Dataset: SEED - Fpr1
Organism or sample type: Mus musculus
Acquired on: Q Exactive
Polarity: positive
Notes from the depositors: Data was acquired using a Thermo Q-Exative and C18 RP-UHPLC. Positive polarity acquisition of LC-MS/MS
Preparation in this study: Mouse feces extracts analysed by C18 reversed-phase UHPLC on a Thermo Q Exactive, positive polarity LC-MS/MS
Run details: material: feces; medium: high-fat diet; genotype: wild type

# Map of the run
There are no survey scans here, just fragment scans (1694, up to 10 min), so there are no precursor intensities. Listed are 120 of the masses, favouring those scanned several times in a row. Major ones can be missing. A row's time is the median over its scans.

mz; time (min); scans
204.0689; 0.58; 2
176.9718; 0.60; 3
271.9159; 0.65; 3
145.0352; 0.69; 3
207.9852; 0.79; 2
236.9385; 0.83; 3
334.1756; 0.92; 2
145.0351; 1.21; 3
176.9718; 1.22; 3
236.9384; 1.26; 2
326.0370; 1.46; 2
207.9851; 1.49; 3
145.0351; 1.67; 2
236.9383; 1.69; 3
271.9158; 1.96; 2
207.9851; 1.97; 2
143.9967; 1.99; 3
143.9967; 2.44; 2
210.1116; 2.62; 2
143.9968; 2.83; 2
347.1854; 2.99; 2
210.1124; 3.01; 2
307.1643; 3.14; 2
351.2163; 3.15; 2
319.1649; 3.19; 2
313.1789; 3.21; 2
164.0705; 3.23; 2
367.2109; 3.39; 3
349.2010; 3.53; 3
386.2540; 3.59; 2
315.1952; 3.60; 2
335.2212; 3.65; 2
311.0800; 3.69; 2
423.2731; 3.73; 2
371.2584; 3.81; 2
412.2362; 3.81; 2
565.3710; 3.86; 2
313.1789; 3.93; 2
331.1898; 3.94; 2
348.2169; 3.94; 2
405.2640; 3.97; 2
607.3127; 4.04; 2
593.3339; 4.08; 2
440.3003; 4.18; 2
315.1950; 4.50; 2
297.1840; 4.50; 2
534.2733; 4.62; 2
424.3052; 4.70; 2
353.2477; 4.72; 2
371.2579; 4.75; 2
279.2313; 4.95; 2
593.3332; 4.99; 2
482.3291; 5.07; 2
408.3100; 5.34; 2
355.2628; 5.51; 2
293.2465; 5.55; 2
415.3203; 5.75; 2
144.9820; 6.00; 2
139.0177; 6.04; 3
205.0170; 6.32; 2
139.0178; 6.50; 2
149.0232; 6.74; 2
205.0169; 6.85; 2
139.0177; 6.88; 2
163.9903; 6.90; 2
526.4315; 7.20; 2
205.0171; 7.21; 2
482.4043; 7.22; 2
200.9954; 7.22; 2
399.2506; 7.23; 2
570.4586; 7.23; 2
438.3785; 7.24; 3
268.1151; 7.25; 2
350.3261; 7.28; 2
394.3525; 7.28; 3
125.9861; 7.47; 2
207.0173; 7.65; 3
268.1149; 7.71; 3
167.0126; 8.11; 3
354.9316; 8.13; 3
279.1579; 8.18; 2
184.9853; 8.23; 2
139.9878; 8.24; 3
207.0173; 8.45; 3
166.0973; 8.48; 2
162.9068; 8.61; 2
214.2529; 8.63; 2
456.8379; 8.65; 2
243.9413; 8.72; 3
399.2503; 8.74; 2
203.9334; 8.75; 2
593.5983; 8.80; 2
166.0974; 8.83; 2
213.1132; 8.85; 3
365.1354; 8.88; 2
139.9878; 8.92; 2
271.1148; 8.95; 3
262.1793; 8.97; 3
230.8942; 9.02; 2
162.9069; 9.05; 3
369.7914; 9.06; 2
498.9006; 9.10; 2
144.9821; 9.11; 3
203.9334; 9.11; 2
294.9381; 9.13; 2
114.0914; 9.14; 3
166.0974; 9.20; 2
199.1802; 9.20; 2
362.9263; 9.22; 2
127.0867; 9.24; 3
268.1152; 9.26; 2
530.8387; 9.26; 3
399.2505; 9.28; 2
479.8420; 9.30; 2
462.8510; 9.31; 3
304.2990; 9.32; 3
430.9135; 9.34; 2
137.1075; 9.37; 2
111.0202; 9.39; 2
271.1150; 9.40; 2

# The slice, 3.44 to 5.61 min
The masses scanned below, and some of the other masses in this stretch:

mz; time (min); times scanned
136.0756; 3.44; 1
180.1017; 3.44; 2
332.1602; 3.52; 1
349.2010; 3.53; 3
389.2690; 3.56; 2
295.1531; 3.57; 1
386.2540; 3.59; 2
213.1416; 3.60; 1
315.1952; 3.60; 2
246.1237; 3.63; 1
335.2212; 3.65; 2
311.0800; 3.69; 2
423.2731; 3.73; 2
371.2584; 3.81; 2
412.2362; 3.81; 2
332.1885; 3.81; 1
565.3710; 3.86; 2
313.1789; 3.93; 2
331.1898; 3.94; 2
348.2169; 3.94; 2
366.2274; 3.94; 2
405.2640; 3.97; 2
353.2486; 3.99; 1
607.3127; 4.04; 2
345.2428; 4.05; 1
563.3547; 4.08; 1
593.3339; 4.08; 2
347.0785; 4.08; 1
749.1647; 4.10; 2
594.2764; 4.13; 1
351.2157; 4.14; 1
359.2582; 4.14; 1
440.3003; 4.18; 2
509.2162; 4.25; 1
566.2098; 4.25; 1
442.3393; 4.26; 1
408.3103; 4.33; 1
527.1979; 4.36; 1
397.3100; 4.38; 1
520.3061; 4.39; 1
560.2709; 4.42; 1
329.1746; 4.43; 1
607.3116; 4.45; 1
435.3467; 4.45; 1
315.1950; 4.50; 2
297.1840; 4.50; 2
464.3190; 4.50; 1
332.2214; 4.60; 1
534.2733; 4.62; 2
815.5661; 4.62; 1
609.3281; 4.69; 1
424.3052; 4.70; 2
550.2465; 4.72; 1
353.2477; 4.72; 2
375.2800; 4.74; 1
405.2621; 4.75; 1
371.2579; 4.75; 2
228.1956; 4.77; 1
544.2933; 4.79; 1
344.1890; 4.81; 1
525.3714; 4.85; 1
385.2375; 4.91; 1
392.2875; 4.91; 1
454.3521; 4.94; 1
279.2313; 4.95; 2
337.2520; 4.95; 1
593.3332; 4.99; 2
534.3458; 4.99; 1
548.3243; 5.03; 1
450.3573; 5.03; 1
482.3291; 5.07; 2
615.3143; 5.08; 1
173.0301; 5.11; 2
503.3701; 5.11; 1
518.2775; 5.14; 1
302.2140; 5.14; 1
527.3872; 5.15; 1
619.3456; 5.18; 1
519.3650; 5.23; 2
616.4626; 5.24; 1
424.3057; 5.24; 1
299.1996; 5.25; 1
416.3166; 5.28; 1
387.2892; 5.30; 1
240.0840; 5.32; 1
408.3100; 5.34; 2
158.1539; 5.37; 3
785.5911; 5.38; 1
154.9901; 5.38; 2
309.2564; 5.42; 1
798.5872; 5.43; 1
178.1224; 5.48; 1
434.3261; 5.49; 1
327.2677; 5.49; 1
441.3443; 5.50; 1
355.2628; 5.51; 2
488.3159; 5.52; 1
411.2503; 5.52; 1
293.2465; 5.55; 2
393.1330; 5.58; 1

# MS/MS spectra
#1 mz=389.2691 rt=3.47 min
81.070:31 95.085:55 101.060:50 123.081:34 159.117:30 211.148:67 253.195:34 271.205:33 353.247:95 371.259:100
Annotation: Ion formula C24H37O4+; adduct and structure open. (p = 1.00). Class: Steroids and steroid derivatives.
Peaks:
  371.259 = C24H35O3+ (H2O lost)
  353.247 = C24H33O2+ (2 H2O lost)
  271.205 = C19H27O+
  253.195 = C19H25+
  211.148 = C16H19+
  159.117 = C12H15+
  123.081 = C8H11O+
  101.060 = C5H9O2+
  95.085 = C7H11+
  81.070 = C6H9+

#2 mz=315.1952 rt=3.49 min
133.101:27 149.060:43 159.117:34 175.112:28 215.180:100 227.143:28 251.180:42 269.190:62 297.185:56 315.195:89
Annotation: Ion formula C20H27O3+; adduct and structure open. (p = 0.99).
Peaks:
  315.195 = precursor
  297.185 = C20H25O2+ (H2O lost)
  269.190 = C19H25O+ (CH2O2 lost)
  251.180 = C19H23+ (CH2O2 + H2O lost)
  227.143 = C16H19O+ (C4H8O2 lost)
  215.180 = C16H23+
  175.112 = C12H15O+
  159.117 = C12H15+
  149.060 = C9H9O2+
  133.101 = C10H13+

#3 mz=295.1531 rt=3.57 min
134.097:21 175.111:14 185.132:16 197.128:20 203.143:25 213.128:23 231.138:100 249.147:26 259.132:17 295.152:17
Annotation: Neutral losses: 2 H2O to 259.132, CH2O2 to 249.147, CH2O2 + H2O to 231.138. By mass alone: 134.097 C9H12N+. Ranked ion formulas (unconfirmed): C16H23O5+ 0.39.

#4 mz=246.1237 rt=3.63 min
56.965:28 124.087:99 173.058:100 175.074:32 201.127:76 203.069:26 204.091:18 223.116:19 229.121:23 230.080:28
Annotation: By mass alone: 124.087 C6H10N3+. Ranked ion formulas (unconfirmed): C13H16N3O2+ 0.76. Top candidate: [M+H]+ of C13H15N3O2.

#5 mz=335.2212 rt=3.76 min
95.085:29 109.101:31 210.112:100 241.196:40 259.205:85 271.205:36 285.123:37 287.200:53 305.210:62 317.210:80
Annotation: C20H31O4+; most likely C20H30O4 as [M+H]+. No structure assigned. (p = 0.88).
Peaks:
  317.210 = C20H29O3+ (H2O lost)
  305.210 = C19H29O3+ (CH2O lost)
  287.200 = C19H27O2+ (CH4O2 lost)
  271.205 = C19H27O+ (CH2O2 + H2O lost)
  259.205 = C18H27O+ (C2H4O3 lost)
  241.196 = C18H25+ (C2H6O4 lost)
  109.101 = C8H13+
  95.085 = C7H11+

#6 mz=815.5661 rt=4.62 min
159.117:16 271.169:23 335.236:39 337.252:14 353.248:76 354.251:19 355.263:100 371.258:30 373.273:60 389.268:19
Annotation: By mass alone: 159.117 C12H15+.

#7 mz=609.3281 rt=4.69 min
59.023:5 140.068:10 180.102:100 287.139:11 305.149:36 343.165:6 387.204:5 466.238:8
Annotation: Ion formula probably C33H45N4O7+. (p = 0.79). Class: Tetrapyrroles and derivatives.
Possible structures for C33H44N4O7 [M+H]+ (probability):
  0.13 CCC1=C(C)C(Cc2[nH]c(Cc3[nH]c(CC4NC(=O)C(C)=C4CCO)c(C)c3CCC(=O)O)c(CCC(=O)O)c2C)NC1=O
  0.87 other
Peaks:
  466.238 = C31H32NO3+
  387.204 = C20H27N4O4+
  343.165 = C19H23N2O4+
  305.149 = C16H21N2O4+
  287.139 = C16H19N2O3+
  180.102 = C10H14NO2+

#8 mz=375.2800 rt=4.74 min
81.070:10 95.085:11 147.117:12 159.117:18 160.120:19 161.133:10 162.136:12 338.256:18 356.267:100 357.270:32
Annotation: By mass alone: 161.133 C12H17+, 159.117 C12H15+, 147.117 C11H15+, 95.085 C7H11+, 81.070 C6H9+.

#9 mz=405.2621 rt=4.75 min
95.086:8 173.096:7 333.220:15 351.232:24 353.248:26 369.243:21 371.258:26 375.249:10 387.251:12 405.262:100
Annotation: C24H37O5+; most likely C24H36O5 as [M+H]+. No structure assigned. (p = 0.80).
Possible structures for C24H36O5 [M+H]+ (probability):
  0.12 7beta-hydroxy-3,12-dioxo-5beta-cholan-24-oate, CC(CCC(=O)O)C1CCC2C3C(O)CC4CC(=O)CCC4(C)C3CC(=O)C12C
  0.04 3alpha,12alpha-Dihydroxy-6-oxo-5beta-chol-7-en-24-oic Acid, CC(CCC(=O)O)C1CCC2C3=CC(=O)C4CC(O)CCC4(C)C3CC(O)C21C
  0.84 other
Peaks:
  405.262 = precursor
  387.251 = C24H35O4+ (H2O lost)
  369.243 = C24H33O3+ (2 H2O lost)
  351.232 = C24H31O2+ (3 H2O lost)
  333.220 = C24H29O+
  173.096 = C12H13O+
  95.086 = C7H11+

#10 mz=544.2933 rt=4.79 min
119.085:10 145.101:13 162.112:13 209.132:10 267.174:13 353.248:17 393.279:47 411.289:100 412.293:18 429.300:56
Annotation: C27H46NO8S+; most likely C27H42O8S as [M+NH4]+. No structure assigned.

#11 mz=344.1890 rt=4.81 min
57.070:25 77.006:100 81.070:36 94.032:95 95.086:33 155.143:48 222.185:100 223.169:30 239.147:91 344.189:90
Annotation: C17H30NO4S+; most likely C17H29NO4S as [M+H]+. No structure assigned. A better scan would help confirm this. (p = 0.73).
Peaks:
  344.189 = precursor
  239.147 = C14H23OS+
  223.169 = C14H23O2+
  222.185 = C14H24NO+
  155.143 = C10H19O+
  95.086 = C7H11+
  94.032 = C2H8NOS+
  81.070 = C6H9+
  77.006 = C2H5OS+
  57.070 = C4H9+

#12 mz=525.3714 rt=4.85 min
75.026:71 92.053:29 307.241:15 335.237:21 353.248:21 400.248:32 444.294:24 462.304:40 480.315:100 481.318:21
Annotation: Neutral losses: C2H7N to 480.315. Ranked ion formulas (unconfirmed): C29H53N2O4S+ 0.47.

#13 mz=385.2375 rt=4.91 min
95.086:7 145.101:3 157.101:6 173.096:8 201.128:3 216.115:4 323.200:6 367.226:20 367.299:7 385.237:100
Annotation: Ion formula probably C24H33O4+. (p = 0.87).
Peaks:
  385.237 = precursor
  367.226 = C24H31O3+ (H2O lost)
  323.200 = C22H27O2+ (C2H6O2 lost)
  216.115 = C14H16O2+•
  201.128 = C14H17O+
  173.096 = C12H13O+
  157.101 = C12H13+
  145.101 = C11H13+
  95.086 = C7H11+

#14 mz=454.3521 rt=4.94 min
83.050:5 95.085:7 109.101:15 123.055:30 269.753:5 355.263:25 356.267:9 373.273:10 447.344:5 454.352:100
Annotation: Ion formula probably C26H48NO5+. A better scan would help confirm this. (p = 0.85).
Possible structures for C26H44O5 [M+NH4]+ (probability):
  0.06 CCC1C(O)C2C3CCC(C(C)CCC(=O)O)C3(C)CC(O)C2C2(C)CCC(O)CC12
  0.05 CCOC(=O)CCC(C)C1CCC2C3C(O)C(O)C4CC(O)CCC4(C)C3CCC12C
  0.89 other
Peaks:
  454.352 = precursor
  373.273 = C24H37O3+
  355.263 = C24H35O2+
  109.101 = C8H13+
  95.085 = C7H11+
  83.050 = C5H7O+

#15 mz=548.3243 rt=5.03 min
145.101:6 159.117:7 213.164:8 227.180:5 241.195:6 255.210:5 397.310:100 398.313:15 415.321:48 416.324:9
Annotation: C27H50NO8S+; most likely C27H46O8S as [M+NH4]+. No structure assigned.

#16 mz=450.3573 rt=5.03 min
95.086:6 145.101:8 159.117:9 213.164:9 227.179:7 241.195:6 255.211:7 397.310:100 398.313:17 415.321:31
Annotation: C27H48NO4+; most likely C27H44O4 as [M+NH4]+. No structure assigned. (p = 0.90). Class: Steroids and steroid derivatives.
Possible structures for C27H44O4 [M+NH4]+ (probability):
  0.17 3beta,7alpha-Dihydroxy-5-cholestenoate, CC(CCCC(C)C1CCC2C3C(O)C=C4CC(O)CCC4(C)C3CCC12C)C(=O)O
  0.03 CC(CCCC(C)C1CCC2C3=CCC4CC(O)CCC4(C)C3CC(O)C21C)C(=O)O (in silico)
  0.80 other
Peaks:
  415.321 = C27H43O3+ (H2O + NH3 lost)
  397.310 = C27H41O2+ (2 H2O + NH3 lost)
  241.195 = C18H25+
  227.179 = C17H23+
  213.164 = C16H21+
  159.117 = C12H15+
  145.101 = C11H13+
  95.086 = C7H11+

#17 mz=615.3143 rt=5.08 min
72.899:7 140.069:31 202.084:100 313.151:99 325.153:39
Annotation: [M+Na]+ of C33H44N4O6, probably Urobilinogen, CCC1=C(C)C(Cc2[nH]c(Cc3[nH]c(CC4NC(=O)C(C)=C4CC)c(C)c3CCC(=O)O)c(CCC(=O)O)c2C)NC1=O. (p = 0.72). Class: Tetrapyrroles and derivatives.
Possible structures for C33H44N4O6 [M+Na]+ (probability):
  0.72 Urobilinogen, CCC1=C(C)C(Cc2[nH]c(Cc3[nH]c(CC4NC(=O)C(C)=C4CC)c(C)c3CCC(=O)O)c(CCC(=O)O)c2C)NC1=O
  0.08 CCC1=C(C)C(Cc2[nH]c(Cc3[nH]c(CC4NC(=O)C(CC)=C4C)c(C)c3CCC(=O)O)c(CCC(=O)O)c2C)NC1=O
  0.20 other
Peaks:
  325.153 = C17H22N2NaO3+
  202.084 = C10H13NNaO2+
  140.069 = C5H11NNaO2+

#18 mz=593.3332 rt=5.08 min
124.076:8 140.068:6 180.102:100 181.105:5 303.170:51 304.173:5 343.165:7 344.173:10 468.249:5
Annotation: [M+H]+ of C33H44N4O6; best candidate, uncertain: Urobilinogen, CCC1=C(C)C(Cc2[nH]c(Cc3[nH]c(CC4NC(=O)C(C)=C4CC)c(C)c3CCC(=O)O)c(CCC(=O)O)c2C)NC1=O. (p = 0.70). Class: Tetrapyrroles and derivatives.
Possible structures for C33H44N4O6 [M+H]+ (probability):
  0.70 Urobilinogen, CCC1=C(C)C(Cc2[nH]c(Cc3[nH]c(CC4NC(=O)C(C)=C4CC)c(C)c3CCC(=O)O)c(CCC(=O)O)c2C)NC1=O
  0.06 CCC1=C(C)C(Cc2[nH]c(Cc3[nH]c(CC4NC(=O)C(CC)=C4C)c(C)c3CCC(=O)O)c(CCC(=O)O)c2C)NC1=O
  0.24 other
Peaks:
  468.249 = C26H34N3O5+
  344.173 = C19H24N2O4+•
  343.165 = C19H23N2O4+
  303.170 = C17H23N2O3+
  180.102 = C10H14NO2+
  124.076 = C7H10NO+

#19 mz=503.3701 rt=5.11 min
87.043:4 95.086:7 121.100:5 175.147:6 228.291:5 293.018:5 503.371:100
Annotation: Ion formula probably C29H52NaO5+. This ion alone may not settle the call. (p = 0.63).
Peaks:
  503.371 = precursor
  175.147 = C13H19+
  121.100 = C9H13+
  95.086 = C7H11+
  87.043 = C4H7O2+

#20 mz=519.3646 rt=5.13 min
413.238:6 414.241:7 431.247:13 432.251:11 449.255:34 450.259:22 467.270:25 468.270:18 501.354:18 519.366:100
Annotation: Ion formula probably C29H52NaO6+. A better scan would help confirm this.

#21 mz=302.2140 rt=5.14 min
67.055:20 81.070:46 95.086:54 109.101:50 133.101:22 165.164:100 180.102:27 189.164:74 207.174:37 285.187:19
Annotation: Ion formula probably C16H32NO2S+. (p = 0.81).
Peaks:
  285.187 = C16H29O2S+ (NH3 lost)
  207.174 = C14H23O+
  189.164 = C14H21+
  165.164 = C12H21+
  133.101 = C10H13+
  109.101 = C8H13+
  95.086 = C7H11+
  81.070 = C6H9+
  67.055 = C5H7+

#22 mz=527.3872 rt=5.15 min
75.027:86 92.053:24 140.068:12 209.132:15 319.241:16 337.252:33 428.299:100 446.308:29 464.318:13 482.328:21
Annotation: C29H55N2O4S+; most likely C29H51NO4S as [M+NH4]+. No structure assigned. (p = 0.72). Class: Steroids and steroid derivatives.
Peaks:
  464.318 = C27H46NO3S+
  446.308 = C27H44NO2S+
  428.299 = C27H42NOS+
  337.252 = C16H37N2O3S+
  319.241 = C16H35N2O2S+
  92.053 = C3H10NS+
  75.027 = C3H7S+

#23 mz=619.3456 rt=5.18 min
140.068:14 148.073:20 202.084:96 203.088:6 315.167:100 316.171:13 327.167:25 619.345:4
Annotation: [M+Na]+ of C33H48N4O6, probably Stercobilinogen, CCC1C(=O)NC(Cc2[nH]c(Cc3[nH]c(CC4NC(=O)C(C)C4CC)c(C)c3CCC(=O)O)c(CCC(=O)O)c2C)C1C. (p = 0.77).
Possible structures for C33H48N4O6 [M+Na]+ (probability):
  0.77 Stercobilinogen, CCC1C(=O)NC(Cc2[nH]c(Cc3[nH]c(CC4NC(=O)C(C)C4CC)c(C)c3CCC(=O)O)c(CCC(=O)O)c2C)C1C
  0.23 other
Peaks:
  619.345 = precursor
  202.084 = C10H13NNaO2+
  148.073 = C7H11NNaO+
  140.068 = C5H11NNaO2+

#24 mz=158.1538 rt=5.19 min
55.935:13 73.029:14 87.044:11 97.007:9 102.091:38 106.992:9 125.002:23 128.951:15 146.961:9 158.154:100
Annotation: C9H20NO+; most likely C9H19NO as [M+H]+. No structure assigned.

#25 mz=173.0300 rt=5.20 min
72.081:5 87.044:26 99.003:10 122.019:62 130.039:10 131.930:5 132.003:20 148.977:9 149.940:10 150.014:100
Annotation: Not annotated.

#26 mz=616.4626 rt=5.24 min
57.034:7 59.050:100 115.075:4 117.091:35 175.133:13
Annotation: [M+NH4]+ of C30H62O11, probably PPG (10), CC(O)COC(C)COC(C)COC(C)COC(C)COC(C)COC(C)COC(C)COC(C)COC(C)CO. (p = 0.81). Class: Organooxygen compounds.
Possible structures for C30H62O11 [M+NH4]+ (probability):
  0.81 PPG (10), CC(O)COC(C)COC(C)COC(C)COC(C)COC(C)COC(C)COC(C)COC(C)COC(C)CO
  0.06 CC(O)COC(C)COC(C)COC(C)COC(C)COCC(C)OCC(C)OCC(C)OCC(C)OCC(C)O
  0.13 other
Peaks:
  175.133 = C9H19O3+
  117.091 = C6H13O2+
  115.075 = C6H11O2+
  59.050 = C3H7O+
  57.034 = C3H5O+

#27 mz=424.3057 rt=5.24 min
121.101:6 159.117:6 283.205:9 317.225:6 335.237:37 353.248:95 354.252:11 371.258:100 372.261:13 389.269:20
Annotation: Likely CC(CCC(=O)O)C1CCC2C3C(=O)C(O)C4CC(O)CCC4(C)C3CCC12C or a close isomer (C24H38O5, [M+NH4]+). (p = 0.72). Class: Steroids and steroid derivatives.
Possible structures for C24H38O5 [M+NH4]+ (probability):
  0.14 CC(CCC(=O)O)C1CCC2C3C(=O)C(O)C4CC(O)CCC4(C)C3CCC12C
  0.86 other
Peaks:
  389.269 = C24H37O4+ (H2O + NH3 lost)
  371.258 = C24H35O3+ (2 H2O + NH3 lost)
  353.248 = C24H33O2+
  335.237 = C24H31O+
  159.117 = C12H15+
  121.101 = C9H13+

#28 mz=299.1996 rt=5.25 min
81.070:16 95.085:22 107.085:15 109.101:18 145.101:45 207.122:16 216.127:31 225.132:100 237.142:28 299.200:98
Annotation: Ion formula probably C20H27O2+.

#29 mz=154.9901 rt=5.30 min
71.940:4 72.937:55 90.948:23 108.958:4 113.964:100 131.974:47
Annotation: Reads as inorganic or metal-containing ion. (p = 0.80)

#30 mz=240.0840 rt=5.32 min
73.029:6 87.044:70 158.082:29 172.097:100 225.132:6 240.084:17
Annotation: Ion formula probably C9H15NNaO5+. This ion alone may not settle the call. (p = 0.86).
Peaks:
  240.084 = precursor
  172.097 = C8H14NO3+ (CHNaO2 lost)
  158.082 = C7H12NO3+ (C2H3NaO2 lost)
  87.044 = C4H7O2+
  73.029 = C3H5O2+

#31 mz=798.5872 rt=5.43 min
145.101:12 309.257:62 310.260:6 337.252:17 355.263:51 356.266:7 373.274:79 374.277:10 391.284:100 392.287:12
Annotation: Likely 12-Ketolithocholic acid, CC(CCC(=O)O)C1CCC2C3CCC4CC(O)CCC4(C)C3CC(=O)C12C or a close isomer (C24H38O4, [2M+NH4]+). (p = 0.78). Class: Steroids and steroid derivatives. This ion alone may not settle the call.
Peaks:
  391.284 = C24H39O4+
  373.274 = C24H37O3+
  355.263 = C24H35O2+
  337.252 = C24H33O+
  309.257 = C23H33+
  145.101 = C11H13+

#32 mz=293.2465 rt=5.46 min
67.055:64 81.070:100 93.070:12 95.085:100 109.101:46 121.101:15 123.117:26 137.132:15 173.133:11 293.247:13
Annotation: A weak lead: FA 18:3 methyl ester, C19H32O2, [M+H]+. (p = 0.84).
Peaks:
  293.247 = precursor
  137.132 = C10H17+
  123.117 = C9H15+
  121.101 = C9H13+
  109.101 = C8H13+
  95.085 = C7H11+
  93.070 = C7H9+
  81.070 = C6H9+
  67.055 = C5H7+

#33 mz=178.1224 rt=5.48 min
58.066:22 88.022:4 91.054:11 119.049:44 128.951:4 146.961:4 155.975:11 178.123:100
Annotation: C11H16NO+; most likely C11H16NO as [M]+. No structure assigned. A better scan would help confirm this. (p = 0.82).
Possible structures for C11H16NO [M]+ (probability):
  0.31 (2-formylphenyl)methyl-trimethylazanium, C[N+](C)(C)Cc1ccccc1C=O
  0.12 trimethyl(phenacyl)azanium, C[N+](C)(C)CC(=O)c1ccccc1
  0.11 (3-formylphenyl)methyl-trimethylazanium, C[N+](C)(C)Cc1cccc(C=O)c1
  0.09 (4-formylphenyl)methyl-trimethylazanium, C[N+](C)(C)Cc1ccc(C=O)cc1
  0.37 other
Peaks:
  178.123 = precursor
  119.049 = C8H7O+ (C3H9N lost)
  91.054 = C7H7+ (C4H9NO lost)
  58.066 = C3H8N+

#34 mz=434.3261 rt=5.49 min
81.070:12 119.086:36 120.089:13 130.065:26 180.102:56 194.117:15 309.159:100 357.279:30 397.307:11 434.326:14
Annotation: Ion formula probably C26H44NO4+. This ion alone may not settle the call. (p = 0.54).
Peaks:
  434.326 = precursor
  357.279 = C24H37O2+ (C2H7NO2 lost)
  194.117 = C11H16NO2+
  180.102 = C10H14NO2+
  130.065 = C9H8N+
  119.086 = C9H11+
  81.070 = C6H9+

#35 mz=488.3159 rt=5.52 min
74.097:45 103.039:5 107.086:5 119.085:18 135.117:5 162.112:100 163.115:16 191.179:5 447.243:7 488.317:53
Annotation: Tentatively CSCCNC(=O)CCC(C)C1CCC2C3CCC4CC(O)CCC4(C)C3CC(O)C12C or a related isomer (C27H47NO3S, [M+Na]+). (p = 0.51). Class: Steroids and steroid derivatives. This ion alone may not settle the call.
Peaks:
  488.317 = precursor
  191.179 = C14H23+
  162.112 = C7H16NO3+
  135.117 = C10H15+
  119.085 = C9H11+
  107.086 = C8H11+
  103.039 = C4H7O3+
  74.097 = C4H12N+

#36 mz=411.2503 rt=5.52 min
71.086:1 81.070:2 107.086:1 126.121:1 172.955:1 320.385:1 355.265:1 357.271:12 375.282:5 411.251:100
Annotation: Ion formula C24H36NaO4+; adduct and structure open. This ion alone may not settle the call.

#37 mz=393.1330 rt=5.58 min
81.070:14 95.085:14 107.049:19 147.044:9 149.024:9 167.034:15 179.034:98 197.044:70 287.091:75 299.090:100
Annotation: C23H21O6+; most likely C23H20O6 as [M+H]+. No structure assigned. (p = 0.98). Class: Diarylheptanoids.
Possible structures for C23H20O6 [M+H]+ (probability):
  0.17 COc1cc(O)c(Cc2ccccc2O)c(O)c1C(=O)C=Cc1ccc(O)cc1
  0.14 methylphelligrin A, COc1cc2c(c(O)c1Cc1ccccc1O)C(=O)CC(c1ccc(O)cc1)O2
  0.11 Methylphelligrin B, COc1cc(O)c2c(c1Cc1ccccc1O)OC(c1ccc(O)cc1)CC2=O
  0.10 COc1cc(O)c(Cc2ccccc2O)c2c1C(=O)CC(c1ccc(O)cc1)O2 (in silico)
  0.48 other
Peaks:
  299.090 = C17H15O5+ (C6H6O lost)
  287.091 = C16H15O5+
  197.044 = C9H9O5+
  179.034 = C9H7O4+
  167.034 = C8H7O4+
  149.024 = C8H5O3+
  147.044 = C9H7O2+
  107.049 = C7H7O+
  95.085 = C7H11+
  81.070 = C6H9+

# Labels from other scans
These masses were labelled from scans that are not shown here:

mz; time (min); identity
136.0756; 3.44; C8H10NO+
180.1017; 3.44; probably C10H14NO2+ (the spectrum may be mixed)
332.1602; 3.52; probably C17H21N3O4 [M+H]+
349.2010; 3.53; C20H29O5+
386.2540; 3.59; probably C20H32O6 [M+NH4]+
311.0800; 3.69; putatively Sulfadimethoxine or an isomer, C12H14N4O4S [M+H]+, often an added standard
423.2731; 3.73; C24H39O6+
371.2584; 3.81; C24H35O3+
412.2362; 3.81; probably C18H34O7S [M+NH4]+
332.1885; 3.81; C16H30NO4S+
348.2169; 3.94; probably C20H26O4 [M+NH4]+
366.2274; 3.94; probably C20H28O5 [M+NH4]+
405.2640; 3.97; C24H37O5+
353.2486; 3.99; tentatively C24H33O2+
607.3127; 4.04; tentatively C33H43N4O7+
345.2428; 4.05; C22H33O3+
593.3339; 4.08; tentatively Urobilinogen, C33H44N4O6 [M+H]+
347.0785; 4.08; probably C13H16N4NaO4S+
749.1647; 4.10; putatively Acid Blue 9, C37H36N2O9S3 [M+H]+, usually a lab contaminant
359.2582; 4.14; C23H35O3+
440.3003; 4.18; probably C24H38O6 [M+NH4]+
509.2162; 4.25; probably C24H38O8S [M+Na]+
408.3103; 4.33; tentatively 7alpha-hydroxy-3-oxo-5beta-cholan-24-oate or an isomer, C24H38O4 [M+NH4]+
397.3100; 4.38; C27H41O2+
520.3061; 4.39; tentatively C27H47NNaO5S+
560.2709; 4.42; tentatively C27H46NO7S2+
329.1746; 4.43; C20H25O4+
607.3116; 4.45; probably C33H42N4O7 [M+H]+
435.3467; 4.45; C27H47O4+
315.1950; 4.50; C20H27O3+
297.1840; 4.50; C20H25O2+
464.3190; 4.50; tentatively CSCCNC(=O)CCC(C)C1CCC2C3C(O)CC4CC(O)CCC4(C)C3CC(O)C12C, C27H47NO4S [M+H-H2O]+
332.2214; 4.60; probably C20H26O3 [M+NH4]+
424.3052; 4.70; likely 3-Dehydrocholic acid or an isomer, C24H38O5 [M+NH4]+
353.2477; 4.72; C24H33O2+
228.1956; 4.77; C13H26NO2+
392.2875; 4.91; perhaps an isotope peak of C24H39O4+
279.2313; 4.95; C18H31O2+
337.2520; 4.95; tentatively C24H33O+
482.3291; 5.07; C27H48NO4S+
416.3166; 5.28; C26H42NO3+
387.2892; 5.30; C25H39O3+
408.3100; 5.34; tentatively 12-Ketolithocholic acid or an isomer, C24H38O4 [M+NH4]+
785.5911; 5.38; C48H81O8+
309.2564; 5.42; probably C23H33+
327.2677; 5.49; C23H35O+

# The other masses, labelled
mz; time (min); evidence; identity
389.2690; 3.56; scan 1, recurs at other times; C24H37O4+ (perhaps background, or a peak's tail)
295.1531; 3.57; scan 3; unassigned
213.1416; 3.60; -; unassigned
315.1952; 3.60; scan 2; C20H27O3+
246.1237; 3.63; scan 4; unassigned
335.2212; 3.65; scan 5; probably C20H30O4 [M+H]+
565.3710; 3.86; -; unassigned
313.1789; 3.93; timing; probably [M+H-2H2O]+ of the molecule that gives 366.2274 (C20H28O5)
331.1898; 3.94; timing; probably [M+H-H2O]+ of the molecule that gives 366.2274 (C20H28O5)
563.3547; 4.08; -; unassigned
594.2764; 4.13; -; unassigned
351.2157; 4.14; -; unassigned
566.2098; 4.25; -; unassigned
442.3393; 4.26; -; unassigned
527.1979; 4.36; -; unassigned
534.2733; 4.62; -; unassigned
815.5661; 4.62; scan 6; unassigned
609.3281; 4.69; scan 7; tentatively C33H45N4O7+
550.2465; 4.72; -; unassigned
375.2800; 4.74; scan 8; unassigned
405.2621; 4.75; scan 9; probably C24H36O5 [M+H]+
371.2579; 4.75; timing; probably [M+H-2H2O]+ of the molecule that gives 424.3052 (likely 3-Dehydrocholic acid or an isomer)
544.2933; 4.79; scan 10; probably C27H42O8S [M+NH4]+
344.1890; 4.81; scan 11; probably C17H29NO4S [M+H]+
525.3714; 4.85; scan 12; unassigned
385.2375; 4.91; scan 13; tentatively C24H33O4+
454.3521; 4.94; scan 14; tentatively C26H48NO5+
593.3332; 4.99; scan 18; tentatively Urobilinogen, C33H44N4O6 [M+H]+
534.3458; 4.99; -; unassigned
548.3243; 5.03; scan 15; probably C27H46O8S [M+NH4]+
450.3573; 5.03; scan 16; probably C27H44O4 [M+NH4]+
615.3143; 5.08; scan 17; likely Urobilinogen, C33H44N4O6 [M+Na]+
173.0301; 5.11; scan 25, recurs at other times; unassigned (perhaps background, or a peak's tail)
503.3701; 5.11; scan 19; tentatively C29H52NaO5+
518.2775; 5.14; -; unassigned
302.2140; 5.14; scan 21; tentatively C16H32NO2S+
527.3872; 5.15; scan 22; probably C29H51NO4S [M+NH4]+
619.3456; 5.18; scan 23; likely Stercobilinogen, C33H48N4O6 [M+Na]+
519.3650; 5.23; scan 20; tentatively C29H52NaO6+
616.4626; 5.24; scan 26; likely PPG (10), C30H62O11 [M+NH4]+, usually a lab contaminant
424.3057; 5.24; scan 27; likely CC(CCC(=O)O)C1CCC2C3C(=O)C(O)C4CC(O)CCC4(C)C3CCC12C or an isomer, C24H38O5 [M+NH4]+
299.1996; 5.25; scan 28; tentatively C20H27O2+
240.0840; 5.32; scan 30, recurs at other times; tentatively C9H15NNaO5+ (perhaps background, or a peak's tail)
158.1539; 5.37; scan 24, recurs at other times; probably C9H19NO [M+H]+ (perhaps background, or a peak's tail)
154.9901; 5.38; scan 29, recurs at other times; probably an inorganic or metal-containing ion (perhaps background, or a peak's tail)
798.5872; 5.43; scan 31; likely 12-Ketolithocholic acid or an isomer, C24H38O4 [2M+NH4]+
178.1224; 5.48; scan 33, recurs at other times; probably C11H16NO [M]+ (perhaps background, or a peak's tail)
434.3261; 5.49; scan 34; tentatively C26H44NO4+
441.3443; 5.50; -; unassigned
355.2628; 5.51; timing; probably [M+H-2H2O]+ of the molecule that gives 798.5872 (likely 12-Ketolithocholic acid or an isomer)
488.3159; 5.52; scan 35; tentatively CSCCNC(=O)CCC(C)C1CCC2C3CCC4CC(O)CCC4(C)C3CC(O)C12C or an isomer, C27H47NO3S [M+Na]+
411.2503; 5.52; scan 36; probably C24H36NaO4+
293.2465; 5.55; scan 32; tentatively FA 18:3 methyl ester, C19H32O2 [M+H]+
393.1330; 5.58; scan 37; probably C23H20O6 [M+H]+

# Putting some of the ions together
- At 3.94 min, 3 masses probably come from one molecule, C20H28O5: 366.2274 [M+NH4]+, 331.1898 [M+H-H2O]+ and 313.1789 [M+H-2H2O]+.
- At 4.70 min, 2 masses probably come from one molecule, likely 3-Dehydrocholic acid or an isomer (C24H38O5): 424.3052 [M+NH4]+ and 371.2579 [M+H-2H2O]+.
- At 5.43 min, 2 masses probably come from one molecule, likely 12-Ketolithocholic acid or an isomer (C24H38O4): 798.5872 [2M+NH4]+ and 355.2628 [M+H-2H2O]+.